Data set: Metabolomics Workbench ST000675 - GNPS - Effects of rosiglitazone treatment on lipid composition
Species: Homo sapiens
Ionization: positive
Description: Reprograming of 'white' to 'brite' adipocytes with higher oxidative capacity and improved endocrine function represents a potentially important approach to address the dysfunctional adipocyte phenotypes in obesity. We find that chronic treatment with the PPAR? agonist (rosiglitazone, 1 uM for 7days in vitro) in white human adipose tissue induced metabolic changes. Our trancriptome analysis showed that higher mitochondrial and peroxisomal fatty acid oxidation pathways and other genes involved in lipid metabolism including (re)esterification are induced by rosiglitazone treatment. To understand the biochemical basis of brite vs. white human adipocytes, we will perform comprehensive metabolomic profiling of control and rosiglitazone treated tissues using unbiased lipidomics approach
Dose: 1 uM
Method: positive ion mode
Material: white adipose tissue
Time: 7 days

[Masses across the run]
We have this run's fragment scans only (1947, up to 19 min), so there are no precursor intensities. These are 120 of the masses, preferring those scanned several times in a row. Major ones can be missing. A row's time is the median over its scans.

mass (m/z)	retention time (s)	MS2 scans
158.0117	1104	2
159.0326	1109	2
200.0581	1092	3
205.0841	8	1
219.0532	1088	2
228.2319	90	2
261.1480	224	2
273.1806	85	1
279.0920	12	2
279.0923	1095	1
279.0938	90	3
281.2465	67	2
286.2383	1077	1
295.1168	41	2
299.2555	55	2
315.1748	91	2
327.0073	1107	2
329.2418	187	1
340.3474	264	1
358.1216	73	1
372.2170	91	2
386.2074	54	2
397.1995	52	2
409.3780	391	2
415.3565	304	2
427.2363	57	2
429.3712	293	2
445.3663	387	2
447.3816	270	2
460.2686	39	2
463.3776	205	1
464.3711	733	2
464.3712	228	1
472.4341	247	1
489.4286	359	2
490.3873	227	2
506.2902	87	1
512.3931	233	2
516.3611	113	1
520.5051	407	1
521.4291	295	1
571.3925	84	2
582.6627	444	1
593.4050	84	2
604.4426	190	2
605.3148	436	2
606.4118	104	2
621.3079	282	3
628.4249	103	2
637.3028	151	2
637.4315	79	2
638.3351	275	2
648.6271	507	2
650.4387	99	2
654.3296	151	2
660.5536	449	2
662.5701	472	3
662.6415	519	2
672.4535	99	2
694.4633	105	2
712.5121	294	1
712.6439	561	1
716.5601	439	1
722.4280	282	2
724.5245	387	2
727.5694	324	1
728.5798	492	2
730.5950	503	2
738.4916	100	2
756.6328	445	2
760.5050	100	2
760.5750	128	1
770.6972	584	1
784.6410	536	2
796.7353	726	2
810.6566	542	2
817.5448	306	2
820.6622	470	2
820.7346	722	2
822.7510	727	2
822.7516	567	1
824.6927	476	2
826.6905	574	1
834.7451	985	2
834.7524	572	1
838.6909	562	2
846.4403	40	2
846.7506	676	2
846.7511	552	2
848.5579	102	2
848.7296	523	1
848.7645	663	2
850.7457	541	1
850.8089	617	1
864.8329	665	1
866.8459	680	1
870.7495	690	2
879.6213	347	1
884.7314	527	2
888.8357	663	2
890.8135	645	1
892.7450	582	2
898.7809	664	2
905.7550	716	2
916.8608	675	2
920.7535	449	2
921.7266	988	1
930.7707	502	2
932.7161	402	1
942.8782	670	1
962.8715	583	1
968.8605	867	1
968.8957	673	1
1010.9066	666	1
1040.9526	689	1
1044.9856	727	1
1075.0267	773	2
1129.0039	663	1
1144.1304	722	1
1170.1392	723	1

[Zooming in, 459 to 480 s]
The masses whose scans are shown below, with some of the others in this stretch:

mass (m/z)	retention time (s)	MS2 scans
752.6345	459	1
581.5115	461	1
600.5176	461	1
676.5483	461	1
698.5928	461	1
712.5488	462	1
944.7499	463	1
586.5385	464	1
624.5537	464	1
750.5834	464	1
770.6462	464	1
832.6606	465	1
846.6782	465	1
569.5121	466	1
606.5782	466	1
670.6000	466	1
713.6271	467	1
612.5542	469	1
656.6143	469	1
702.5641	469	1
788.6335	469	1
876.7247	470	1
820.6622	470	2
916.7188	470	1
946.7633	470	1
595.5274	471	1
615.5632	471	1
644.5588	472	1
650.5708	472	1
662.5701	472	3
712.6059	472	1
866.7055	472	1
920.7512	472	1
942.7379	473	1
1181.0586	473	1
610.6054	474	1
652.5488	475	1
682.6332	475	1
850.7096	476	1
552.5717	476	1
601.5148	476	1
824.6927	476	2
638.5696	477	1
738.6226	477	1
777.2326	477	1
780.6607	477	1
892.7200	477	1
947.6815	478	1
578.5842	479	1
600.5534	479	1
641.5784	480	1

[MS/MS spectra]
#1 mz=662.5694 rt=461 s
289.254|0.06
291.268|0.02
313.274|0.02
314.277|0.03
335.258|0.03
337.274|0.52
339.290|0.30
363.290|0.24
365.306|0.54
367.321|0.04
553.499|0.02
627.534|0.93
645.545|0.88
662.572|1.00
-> Fragments are those of a diacylglycerol. Mass fits DG 38:4, C41H72O5, as [M+NH4]+.
Peak assignments: 662.572 C41H76NO5+ precursor | 645.545 C41H73O5+ (loss of NH3) | 627.534 C41H71O4+ (loss of H2O + NH3) | 367.321 C23H43O3+ | 365.306 C23H41O3+ | 363.290 C23H39O3+ | 339.290 C21H39O3+ | 337.274 C21H37O3+ | 289.254 C20H33O+

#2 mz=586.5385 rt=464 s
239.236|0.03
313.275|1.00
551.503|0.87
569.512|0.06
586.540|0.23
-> Level 3: DG 16:0_16:0 | C35H68O5 | [M+NH4]+.
Peak assignments: 586.540 C35H72NO5+ precursor | 569.512 C35H69O5+ (loss of NH3) | 551.503 C35H67O4+ (loss of H2O + NH3) | 313.275 C19H37O3+

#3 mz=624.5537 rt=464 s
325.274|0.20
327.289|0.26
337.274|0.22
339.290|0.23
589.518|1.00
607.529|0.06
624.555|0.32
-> Fragments are those of a diacylglycerol. Mass fits DG 35:2, C38H70O5, as [M+NH4]+.
Peak assignments: 624.555 C38H74NO5+ precursor | 607.529 C38H71O5+ (loss of NH3) | 589.518 C38H69O4+ (loss of H2O + NH3) | 339.290 C21H39O3+ | 337.274 C21H37O3+ | 327.289 C20H39O3+ | 325.274 C20H37O3+

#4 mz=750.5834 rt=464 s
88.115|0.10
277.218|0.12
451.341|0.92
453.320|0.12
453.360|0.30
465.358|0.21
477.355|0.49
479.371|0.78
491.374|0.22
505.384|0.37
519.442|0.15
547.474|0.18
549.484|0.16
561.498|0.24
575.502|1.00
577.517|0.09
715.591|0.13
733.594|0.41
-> Tentative formulas, best first: C42H81NNaO8+, score 0.10. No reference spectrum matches.

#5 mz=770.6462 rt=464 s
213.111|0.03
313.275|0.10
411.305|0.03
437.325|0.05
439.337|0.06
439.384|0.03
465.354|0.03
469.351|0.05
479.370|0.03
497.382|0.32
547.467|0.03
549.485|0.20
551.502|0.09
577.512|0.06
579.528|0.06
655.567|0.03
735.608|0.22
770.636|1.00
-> Likely formula C45H84O8 ([M+NH4]+, ion C45H88NO8+). Confidence 0.84. Likely class: Glycerolipids.
Peak assignments: 655.567 C43H75O4+ | 551.502 C35H67O4+ | 549.485 C35H65O4+ | 497.382 C29H53O6+ | 469.351 C27H49O6+ | 411.305 C31H39+ | 313.275 C19H37O3+ | 213.111 C11H17O4+

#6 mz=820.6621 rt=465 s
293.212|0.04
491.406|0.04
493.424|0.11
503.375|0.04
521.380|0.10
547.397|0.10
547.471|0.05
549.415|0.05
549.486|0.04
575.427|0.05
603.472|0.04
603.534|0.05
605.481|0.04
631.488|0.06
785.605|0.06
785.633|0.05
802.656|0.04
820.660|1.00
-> Composition C49H90NO8+; not identified further. Confidence 0.95.
Peak assignments: 820.660 C49H90NO8+ precursor | 802.656 C49H88NO7+ (loss of H2O) | 785.633 C49H85O7+ (loss of H2O + NH3) | 605.481 C37H65O6+ | 603.534 C39H71O4+ | 575.427 C35H59O6+ | 549.486 C35H65O4+ | 549.415 C33H57O6+ | 547.471 C35H63O4+ | 547.397 C33H55O6+ | 503.375 C31H51O5+ | 493.424 C31H57O4+ | 293.212 C18H29O3+

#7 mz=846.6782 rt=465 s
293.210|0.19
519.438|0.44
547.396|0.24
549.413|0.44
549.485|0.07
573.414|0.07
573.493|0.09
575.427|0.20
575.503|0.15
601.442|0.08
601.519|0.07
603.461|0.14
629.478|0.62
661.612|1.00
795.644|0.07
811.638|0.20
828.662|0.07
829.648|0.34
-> Ion formula probably C51H92NO8+.
Peak assignments: 661.612 C43H81O4+ | 629.478 C39H65O6+ | 603.461 C37H63O6+ | 601.519 C39H69O4+ | 575.503 C37H67O4+ | 573.493 C37H65O4+ | 573.414 C35H57O6+ | 549.485 C35H65O4+ | 549.413 C33H57O6+ | 519.438 C33H59O4+ | 293.210 C18H29O3+

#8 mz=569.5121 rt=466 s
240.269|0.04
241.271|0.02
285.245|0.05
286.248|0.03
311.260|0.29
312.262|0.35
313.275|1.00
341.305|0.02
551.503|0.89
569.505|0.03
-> Comes out with scan 2, and together they fit one molecule, C35H68O5, as [M+NH4]+ there and [M+H]+ here. So this ion is probably C35H69O5+.
Peak assignments: 551.503 C35H67O4+ (loss of H2O) | 313.275 C19H37O3+ | 311.260 C19H35O3+ | 285.245 C17H33O3+

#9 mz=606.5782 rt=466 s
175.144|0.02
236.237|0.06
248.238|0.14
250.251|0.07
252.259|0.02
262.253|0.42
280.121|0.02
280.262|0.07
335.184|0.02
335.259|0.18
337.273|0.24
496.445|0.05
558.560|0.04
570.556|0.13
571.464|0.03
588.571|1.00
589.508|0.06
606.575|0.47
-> Tentatively the lipid Cer 39:2;O2 (C39H75NO3, [M+H]+). Confidence 0.54.
Peak assignments: 588.571 C39H74NO2+ (loss of H2O) | 558.560 C38H72NO+ (loss of CH4O2) | 337.273 C21H37O3+ | 280.262 C18H34NO+ | 262.253 C18H32N+ | 250.251 C17H32N+ | 248.238 C17H30N+ | 236.237 C16H30N+

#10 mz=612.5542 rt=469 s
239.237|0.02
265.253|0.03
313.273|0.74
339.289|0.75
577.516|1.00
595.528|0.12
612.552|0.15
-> The fragments point to diacylglycerol: DG 16:0_18:1, C37H70O5, [M+NH4]+.
Peak assignments: 612.552 C37H74NO5+ precursor | 595.528 C37H71O5+ (loss of NH3) | 577.516 C37H69O4+ (loss of H2O + NH3) | 339.289 C21H39O3+ | 313.273 C19H37O3+

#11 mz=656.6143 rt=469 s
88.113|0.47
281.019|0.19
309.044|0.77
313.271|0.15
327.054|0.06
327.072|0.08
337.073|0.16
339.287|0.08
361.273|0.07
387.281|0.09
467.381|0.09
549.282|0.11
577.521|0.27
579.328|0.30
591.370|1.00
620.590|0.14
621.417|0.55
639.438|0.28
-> Ion formula probably C40H82NO5+.

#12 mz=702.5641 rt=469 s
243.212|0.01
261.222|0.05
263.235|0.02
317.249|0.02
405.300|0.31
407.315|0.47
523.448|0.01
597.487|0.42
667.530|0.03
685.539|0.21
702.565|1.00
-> Likely formula C43H72O6 ([M+NH4]+, ion C43H76NO6+). Confidence 0.98. Likely class: Glycerolipids.
Peak assignments: 702.565 C43H76NO6+ precursor | 685.539 C43H73O6+ (loss of NH3) | 667.530 C43H71O5+ (loss of H2O + NH3) | 597.487 C39H65O4+ | 407.315 C25H43O4+ | 405.300 C25H41O4+ | 263.235 C18H31O+ | 261.222 C18H29O+

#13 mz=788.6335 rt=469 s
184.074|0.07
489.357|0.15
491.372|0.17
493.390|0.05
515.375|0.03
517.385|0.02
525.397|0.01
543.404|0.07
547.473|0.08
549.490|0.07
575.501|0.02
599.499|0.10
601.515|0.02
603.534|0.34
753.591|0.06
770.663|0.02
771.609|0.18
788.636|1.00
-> Ion formula probably C48H86NO7+. Confidence 0.58.
Peak assignments: 788.636 C48H86NO7+ precursor | 771.609 C48H83O7+ (loss of NH3) | 603.534 C39H71O4+ | 601.515 C39H69O4+ | 575.501 C37H67O4+ | 549.490 C35H65O4+ | 547.473 C35H63O4+ | 543.404 C34H55O5+ | 515.375 C32H51O5+ | 493.390 C30H53O5+ | 491.372 C30H51O5+ | 489.357 C30H49O5+

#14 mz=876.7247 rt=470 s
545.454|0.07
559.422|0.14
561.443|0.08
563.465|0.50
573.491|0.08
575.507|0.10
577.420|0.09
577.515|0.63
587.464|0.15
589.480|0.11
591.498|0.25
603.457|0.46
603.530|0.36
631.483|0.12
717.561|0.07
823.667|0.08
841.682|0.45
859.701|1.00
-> Ion formula probably C53H98NO8+.
Peak assignments: 859.701 C53H95O8+ (loss of NH3) | 591.498 C37H67O5+ | 589.480 C37H65O5+ | 587.464 C37H63O5+ | 577.515 C37H69O4+ | 575.507 C37H67O4+ | 573.491 C37H65O4+ | 563.465 C35H63O5+ | 559.422 C31H59O8+ | 545.454 C35H61O4+

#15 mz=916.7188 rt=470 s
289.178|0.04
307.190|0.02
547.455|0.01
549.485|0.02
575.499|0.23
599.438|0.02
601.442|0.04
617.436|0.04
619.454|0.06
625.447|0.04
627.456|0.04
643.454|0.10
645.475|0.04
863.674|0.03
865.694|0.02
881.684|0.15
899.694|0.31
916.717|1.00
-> Ion formula probably C55H98NO9+.
Peak assignments: 916.717 C55H98NO9+ precursor | 899.694 C55H95O9+ (loss of NH3) | 881.684 C55H93O8+ (loss of H2O + NH3) | 863.674 C55H91O7+ (loss of 2 H2O + NH3) | 645.475 C39H65O7+ | 643.454 C39H63O7+ | 619.454 C37H63O7+ | 549.485 C35H65O4+ | 547.455 C31H63O7+ | 307.190 C18H27O4+ | 289.178 C18H25O3+

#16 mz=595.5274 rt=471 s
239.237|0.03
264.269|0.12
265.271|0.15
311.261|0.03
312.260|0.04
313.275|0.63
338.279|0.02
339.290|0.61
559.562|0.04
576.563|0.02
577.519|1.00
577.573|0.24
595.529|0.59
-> Comes out with scan 10, and the two masses fit one molecule, C37H70O5, as [M+NH4]+ there and [M+H]+ here. So this ion is probably C37H71O5+.
Peak assignments: 595.529 C37H71O5+ precursor | 577.519 C37H69O4+ (loss of H2O) | 339.290 C21H39O3+ | 313.275 C19H37O3+

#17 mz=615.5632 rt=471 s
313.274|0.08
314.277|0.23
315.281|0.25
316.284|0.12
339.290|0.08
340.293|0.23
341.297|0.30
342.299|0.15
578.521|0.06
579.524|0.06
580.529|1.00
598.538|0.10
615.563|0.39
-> Precursor loses NH3 to 598.538, H2O + NH3 to 580.529. Tentative formulas, best first: C36H75N2O5+, score 0.82. If right, neutral C36H71NO5, [M+NH4]+. Assuming C36H75N2O5+: assigned product ions: 598.538 C36H72NO5+, 580.529 C36H70NO4+, 342.299 C20H40NO3+, 315.281 C21H35N2+, 313.274 C19H37O3+. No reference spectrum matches.

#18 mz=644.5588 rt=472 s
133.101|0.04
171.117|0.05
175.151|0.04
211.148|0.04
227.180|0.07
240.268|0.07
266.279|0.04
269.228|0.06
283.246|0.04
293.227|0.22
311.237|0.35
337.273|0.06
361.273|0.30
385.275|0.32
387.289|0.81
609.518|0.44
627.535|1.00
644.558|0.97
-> Ion formula probably C41H74NO4+.
Peak assignments: 644.558 C41H74NO4+ precursor | 627.535 C41H71O4+ (loss of NH3) | 387.289 C25H39O3+ | 361.273 C23H37O3+ | 337.273 C21H37O3+ | 311.237 C22H31O+ | 293.227 C22H29+ | 269.228 C20H29+ | 240.268 C16H34N+ | 227.180 C17H23+ | 211.148 C16H19+ | 171.117 C13H15+ | 133.101 C10H13+

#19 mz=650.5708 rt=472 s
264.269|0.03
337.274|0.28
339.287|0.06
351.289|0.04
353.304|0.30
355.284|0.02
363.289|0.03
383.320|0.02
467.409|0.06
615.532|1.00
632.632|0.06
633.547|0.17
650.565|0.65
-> DG 18:2_19:1, C40H72O5, [M+NH4]+; diacylglycerol by its class-specific fragments.
Peak assignments: 633.547 C40H73O5+ (loss of NH3) | 615.532 C40H71O4+ (loss of H2O + NH3) | 467.409 C29H55O4+ | 353.304 C22H41O3+ | 351.289 C22H39O3+ | 337.274 C21H37O3+

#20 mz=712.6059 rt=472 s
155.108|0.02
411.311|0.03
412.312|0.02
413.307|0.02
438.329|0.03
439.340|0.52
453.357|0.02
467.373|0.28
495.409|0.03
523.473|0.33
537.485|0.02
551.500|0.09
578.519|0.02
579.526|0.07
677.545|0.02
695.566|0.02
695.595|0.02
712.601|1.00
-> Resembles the [M+NH4]+ spectrum of TG 38:0 (m/z 684.6137); the precursor differs by +CO. Formula C42H78O7, [M+NH4]+. The formula is firmer than the structure.
Peak assignments: 551.500 C35H67O4+ | 523.473 C33H63O4+ | 467.373 C28H51O5+ | 453.357 C27H49O5+ | 439.340 C26H47O5+ | 411.311 C24H43O5+ | 155.108 C9H15O2+

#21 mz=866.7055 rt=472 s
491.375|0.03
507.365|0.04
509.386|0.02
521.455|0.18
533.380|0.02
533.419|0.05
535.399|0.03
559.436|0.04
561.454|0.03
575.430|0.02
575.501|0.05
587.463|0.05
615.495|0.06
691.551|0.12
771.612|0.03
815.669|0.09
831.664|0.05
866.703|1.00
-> Ion formula probably C48H98N3NaO6P+. Another ion of the same compound would help confirm this.

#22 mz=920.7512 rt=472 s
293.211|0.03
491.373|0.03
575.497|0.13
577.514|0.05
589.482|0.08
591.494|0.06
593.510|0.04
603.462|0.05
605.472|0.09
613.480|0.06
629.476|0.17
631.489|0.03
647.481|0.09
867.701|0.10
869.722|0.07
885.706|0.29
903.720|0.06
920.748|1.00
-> Ion formula probably C55H102NO9+.

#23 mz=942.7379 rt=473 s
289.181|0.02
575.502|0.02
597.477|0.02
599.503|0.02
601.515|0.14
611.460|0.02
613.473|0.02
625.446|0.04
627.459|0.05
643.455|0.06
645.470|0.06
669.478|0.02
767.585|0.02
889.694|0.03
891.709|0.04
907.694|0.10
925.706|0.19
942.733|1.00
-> Ion formula probably C57H100NO9+. Confidence 0.71.
Peak assignments: 942.733 C57H100NO9+ precursor | 925.706 C57H97O9+ (loss of NH3) | 889.694 C57H93O7+ (loss of 2 H2O + NH3) | 767.585 C48H79O7+ | 669.478 C41H65O7+ | 645.470 C39H65O7+ | 643.455 C39H63O7+ | 627.459 C39H63O6+ | 625.446 C39H61O6+ | 599.503 C39H67O4+ | 575.502 C37H67O4+ | 289.181 C18H25O3+

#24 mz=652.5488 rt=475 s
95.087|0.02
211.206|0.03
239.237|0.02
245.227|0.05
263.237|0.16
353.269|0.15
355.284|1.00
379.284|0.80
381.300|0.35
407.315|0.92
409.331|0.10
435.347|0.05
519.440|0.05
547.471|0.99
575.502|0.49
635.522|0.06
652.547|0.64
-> [M+NH4]+ of TG 36:2, C39H70O6 (rule-based lipid annotation).
Peak assignments: 652.547 C39H74NO6+ precursor | 635.522 C39H71O6+ (loss of NH3) | 575.502 C37H67O4+ (loss of C2H7NO2) | 547.471 C35H63O4+ | 519.440 C33H59O4+ | 435.347 C27H47O4+ | 409.331 C25H45O4+ | 407.315 C25H43O4+ | 381.300 C23H41O4+ | 379.284 C23H39O4+ | 355.284 C21H39O4+ | 353.269 C21H37O4+ | 263.237 C18H31O+ | 245.227 C18H29+

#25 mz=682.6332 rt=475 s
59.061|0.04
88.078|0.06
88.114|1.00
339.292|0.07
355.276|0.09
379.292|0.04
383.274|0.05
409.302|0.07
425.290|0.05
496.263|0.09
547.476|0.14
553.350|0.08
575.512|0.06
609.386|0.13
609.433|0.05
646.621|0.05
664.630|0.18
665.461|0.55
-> Composition C42H84NO5+; not identified further. This scan alone may not settle the call.

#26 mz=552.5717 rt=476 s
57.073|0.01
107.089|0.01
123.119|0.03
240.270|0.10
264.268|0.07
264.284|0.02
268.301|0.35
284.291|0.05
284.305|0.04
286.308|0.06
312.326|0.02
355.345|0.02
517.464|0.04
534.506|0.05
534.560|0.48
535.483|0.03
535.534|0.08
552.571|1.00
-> Likely formula C36H73NO2 ([M+H]+, ion C36H74NO2+). Confidence 0.94.
Peak assignments: 552.571 C36H74NO2+ precursor | 534.560 C36H72NO+ (loss of H2O) | 268.301 C18H38N+ | 264.268 C18H34N+ | 240.270 C16H34N+

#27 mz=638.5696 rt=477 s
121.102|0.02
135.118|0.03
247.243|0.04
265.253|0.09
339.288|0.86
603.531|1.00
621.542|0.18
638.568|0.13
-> DG 18:1_18:1, C39H72O5, [M+NH4]+; diacylglycerol by its class-specific fragments.
Peak assignments: 638.568 C39H76NO5+ precursor | 621.542 C39H73O5+ (loss of NH3) | 339.288 C21H39O3+ | 265.253 C18H33O+ | 247.243 C18H31+

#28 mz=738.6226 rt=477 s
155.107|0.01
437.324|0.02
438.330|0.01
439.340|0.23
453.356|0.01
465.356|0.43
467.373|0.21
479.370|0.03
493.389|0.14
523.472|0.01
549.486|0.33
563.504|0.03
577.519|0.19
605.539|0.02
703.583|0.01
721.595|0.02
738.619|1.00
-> Ion formula probably C44H84NO7+.
Peak assignments: 738.619 C44H84NO7+ precursor | 605.539 C35H73O7+ | 577.519 C37H69O4+ | 563.504 C36H67O4+ | 549.486 C35H65O4+ | 493.389 C30H53O5+ | 467.373 C28H51O5+ | 465.356 C28H49O5+ | 439.340 C26H47O5+ | 437.324 C26H45O5+

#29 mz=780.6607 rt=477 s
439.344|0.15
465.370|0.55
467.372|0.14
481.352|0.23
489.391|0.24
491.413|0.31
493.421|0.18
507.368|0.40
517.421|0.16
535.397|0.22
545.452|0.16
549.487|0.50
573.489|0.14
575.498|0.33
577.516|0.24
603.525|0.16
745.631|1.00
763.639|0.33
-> Ion formula probably C47H90NO7+. This scan alone may not settle the call. Confidence 0.66.
Peak assignments: 745.631 C47H85O6+ (loss of H2O + NH3) | 577.516 C37H69O4+ | 549.487 C35H65O4+ | 491.413 C31H55O4+ | 481.352 C28H49O6+ | 439.344 C26H47O5+

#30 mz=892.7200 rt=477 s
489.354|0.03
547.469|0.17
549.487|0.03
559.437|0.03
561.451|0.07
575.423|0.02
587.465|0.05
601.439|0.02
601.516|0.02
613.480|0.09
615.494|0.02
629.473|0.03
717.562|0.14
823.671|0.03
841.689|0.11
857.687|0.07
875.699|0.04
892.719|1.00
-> Precursor loses NH3 to 875.699, H2O + NH3 to 857.687. Formula: undetermined. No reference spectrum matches.

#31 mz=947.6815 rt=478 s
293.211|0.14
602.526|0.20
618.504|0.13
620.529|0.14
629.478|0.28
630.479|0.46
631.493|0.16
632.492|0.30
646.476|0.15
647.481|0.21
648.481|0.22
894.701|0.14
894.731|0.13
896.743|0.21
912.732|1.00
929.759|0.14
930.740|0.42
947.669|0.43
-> Ion formula probably C57H96NaO9+. Another ion of the same compound would help confirm this. Confidence 0.66.
Peak assignments: 647.481 C37H68NaO7+

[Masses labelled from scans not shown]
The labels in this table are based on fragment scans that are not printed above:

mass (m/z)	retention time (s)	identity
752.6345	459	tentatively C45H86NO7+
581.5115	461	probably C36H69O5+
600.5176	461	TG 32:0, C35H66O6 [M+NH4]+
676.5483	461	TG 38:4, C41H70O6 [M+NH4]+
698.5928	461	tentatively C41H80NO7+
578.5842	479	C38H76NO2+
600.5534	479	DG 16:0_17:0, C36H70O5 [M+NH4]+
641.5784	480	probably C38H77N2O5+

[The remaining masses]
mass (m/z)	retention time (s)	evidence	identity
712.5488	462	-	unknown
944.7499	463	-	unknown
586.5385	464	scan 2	DG 16:0_16:0, C35H68O5 [M+NH4]+
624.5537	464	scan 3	DG 35:2, C38H70O5 [M+NH4]+
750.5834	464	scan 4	unknown
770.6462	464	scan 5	probably C45H84O8 [M+NH4]+
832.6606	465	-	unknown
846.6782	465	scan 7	tentatively C51H92NO8+
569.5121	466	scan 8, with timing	probably [M+H]+ of the molecule that gives 586.5385 (DG 16:0_16:0)
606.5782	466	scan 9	tentatively Cer 39:2;O2, C39H75NO3 [M+H]+
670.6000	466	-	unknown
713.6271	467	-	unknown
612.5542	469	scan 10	DG 16:0_18:1, C37H70O5 [M+NH4]+
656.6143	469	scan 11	tentatively C40H82NO5+
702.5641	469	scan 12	probably C43H72O6 [M+NH4]+
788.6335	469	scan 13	tentatively C48H86NO7+
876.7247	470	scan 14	tentatively C53H98NO8+
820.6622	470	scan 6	C49H90NO8+
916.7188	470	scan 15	tentatively C55H98NO9+
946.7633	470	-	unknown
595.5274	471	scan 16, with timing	probably [M+H]+ of the molecule that gives 612.5542 (DG 16:0_18:1)
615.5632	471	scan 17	unknown
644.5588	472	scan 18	tentatively C41H74NO4+
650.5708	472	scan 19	DG 18:2_19:1, C40H72O5 [M+NH4]+
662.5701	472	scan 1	DG 38:4, C41H72O5 [M+NH4]+
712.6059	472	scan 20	probably C42H78O7 [M+NH4]+
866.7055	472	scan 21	tentatively C48H98N3NaO6P+
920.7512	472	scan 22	tentatively C55H102NO9+
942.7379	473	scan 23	tentatively C57H100NO9+
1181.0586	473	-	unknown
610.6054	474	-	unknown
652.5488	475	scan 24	TG 36:2, C39H70O6 [M+NH4]+
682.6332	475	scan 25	probably C42H84NO5+
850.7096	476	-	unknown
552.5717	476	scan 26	probably C36H73NO2 [M+H]+
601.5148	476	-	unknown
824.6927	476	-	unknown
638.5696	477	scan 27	DG 18:1_18:1, C39H72O5 [M+NH4]+
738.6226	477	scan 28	tentatively C44H84NO7+
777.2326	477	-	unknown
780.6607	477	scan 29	tentatively C47H90NO7+
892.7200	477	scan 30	unknown
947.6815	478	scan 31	tentatively C57H96NaO9+

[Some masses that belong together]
- At 464 s, 2 masses probably come from one molecule, DG 16:0_16:0 (C35H68O5): 586.5385 [M+NH4]+ and 569.5121 [M+H]+.
- At 469 s, 2 masses probably come from one molecule, DG 16:0_18:1 (C37H70O5): 612.5542 [M+NH4]+ and 595.5274 [M+H]+.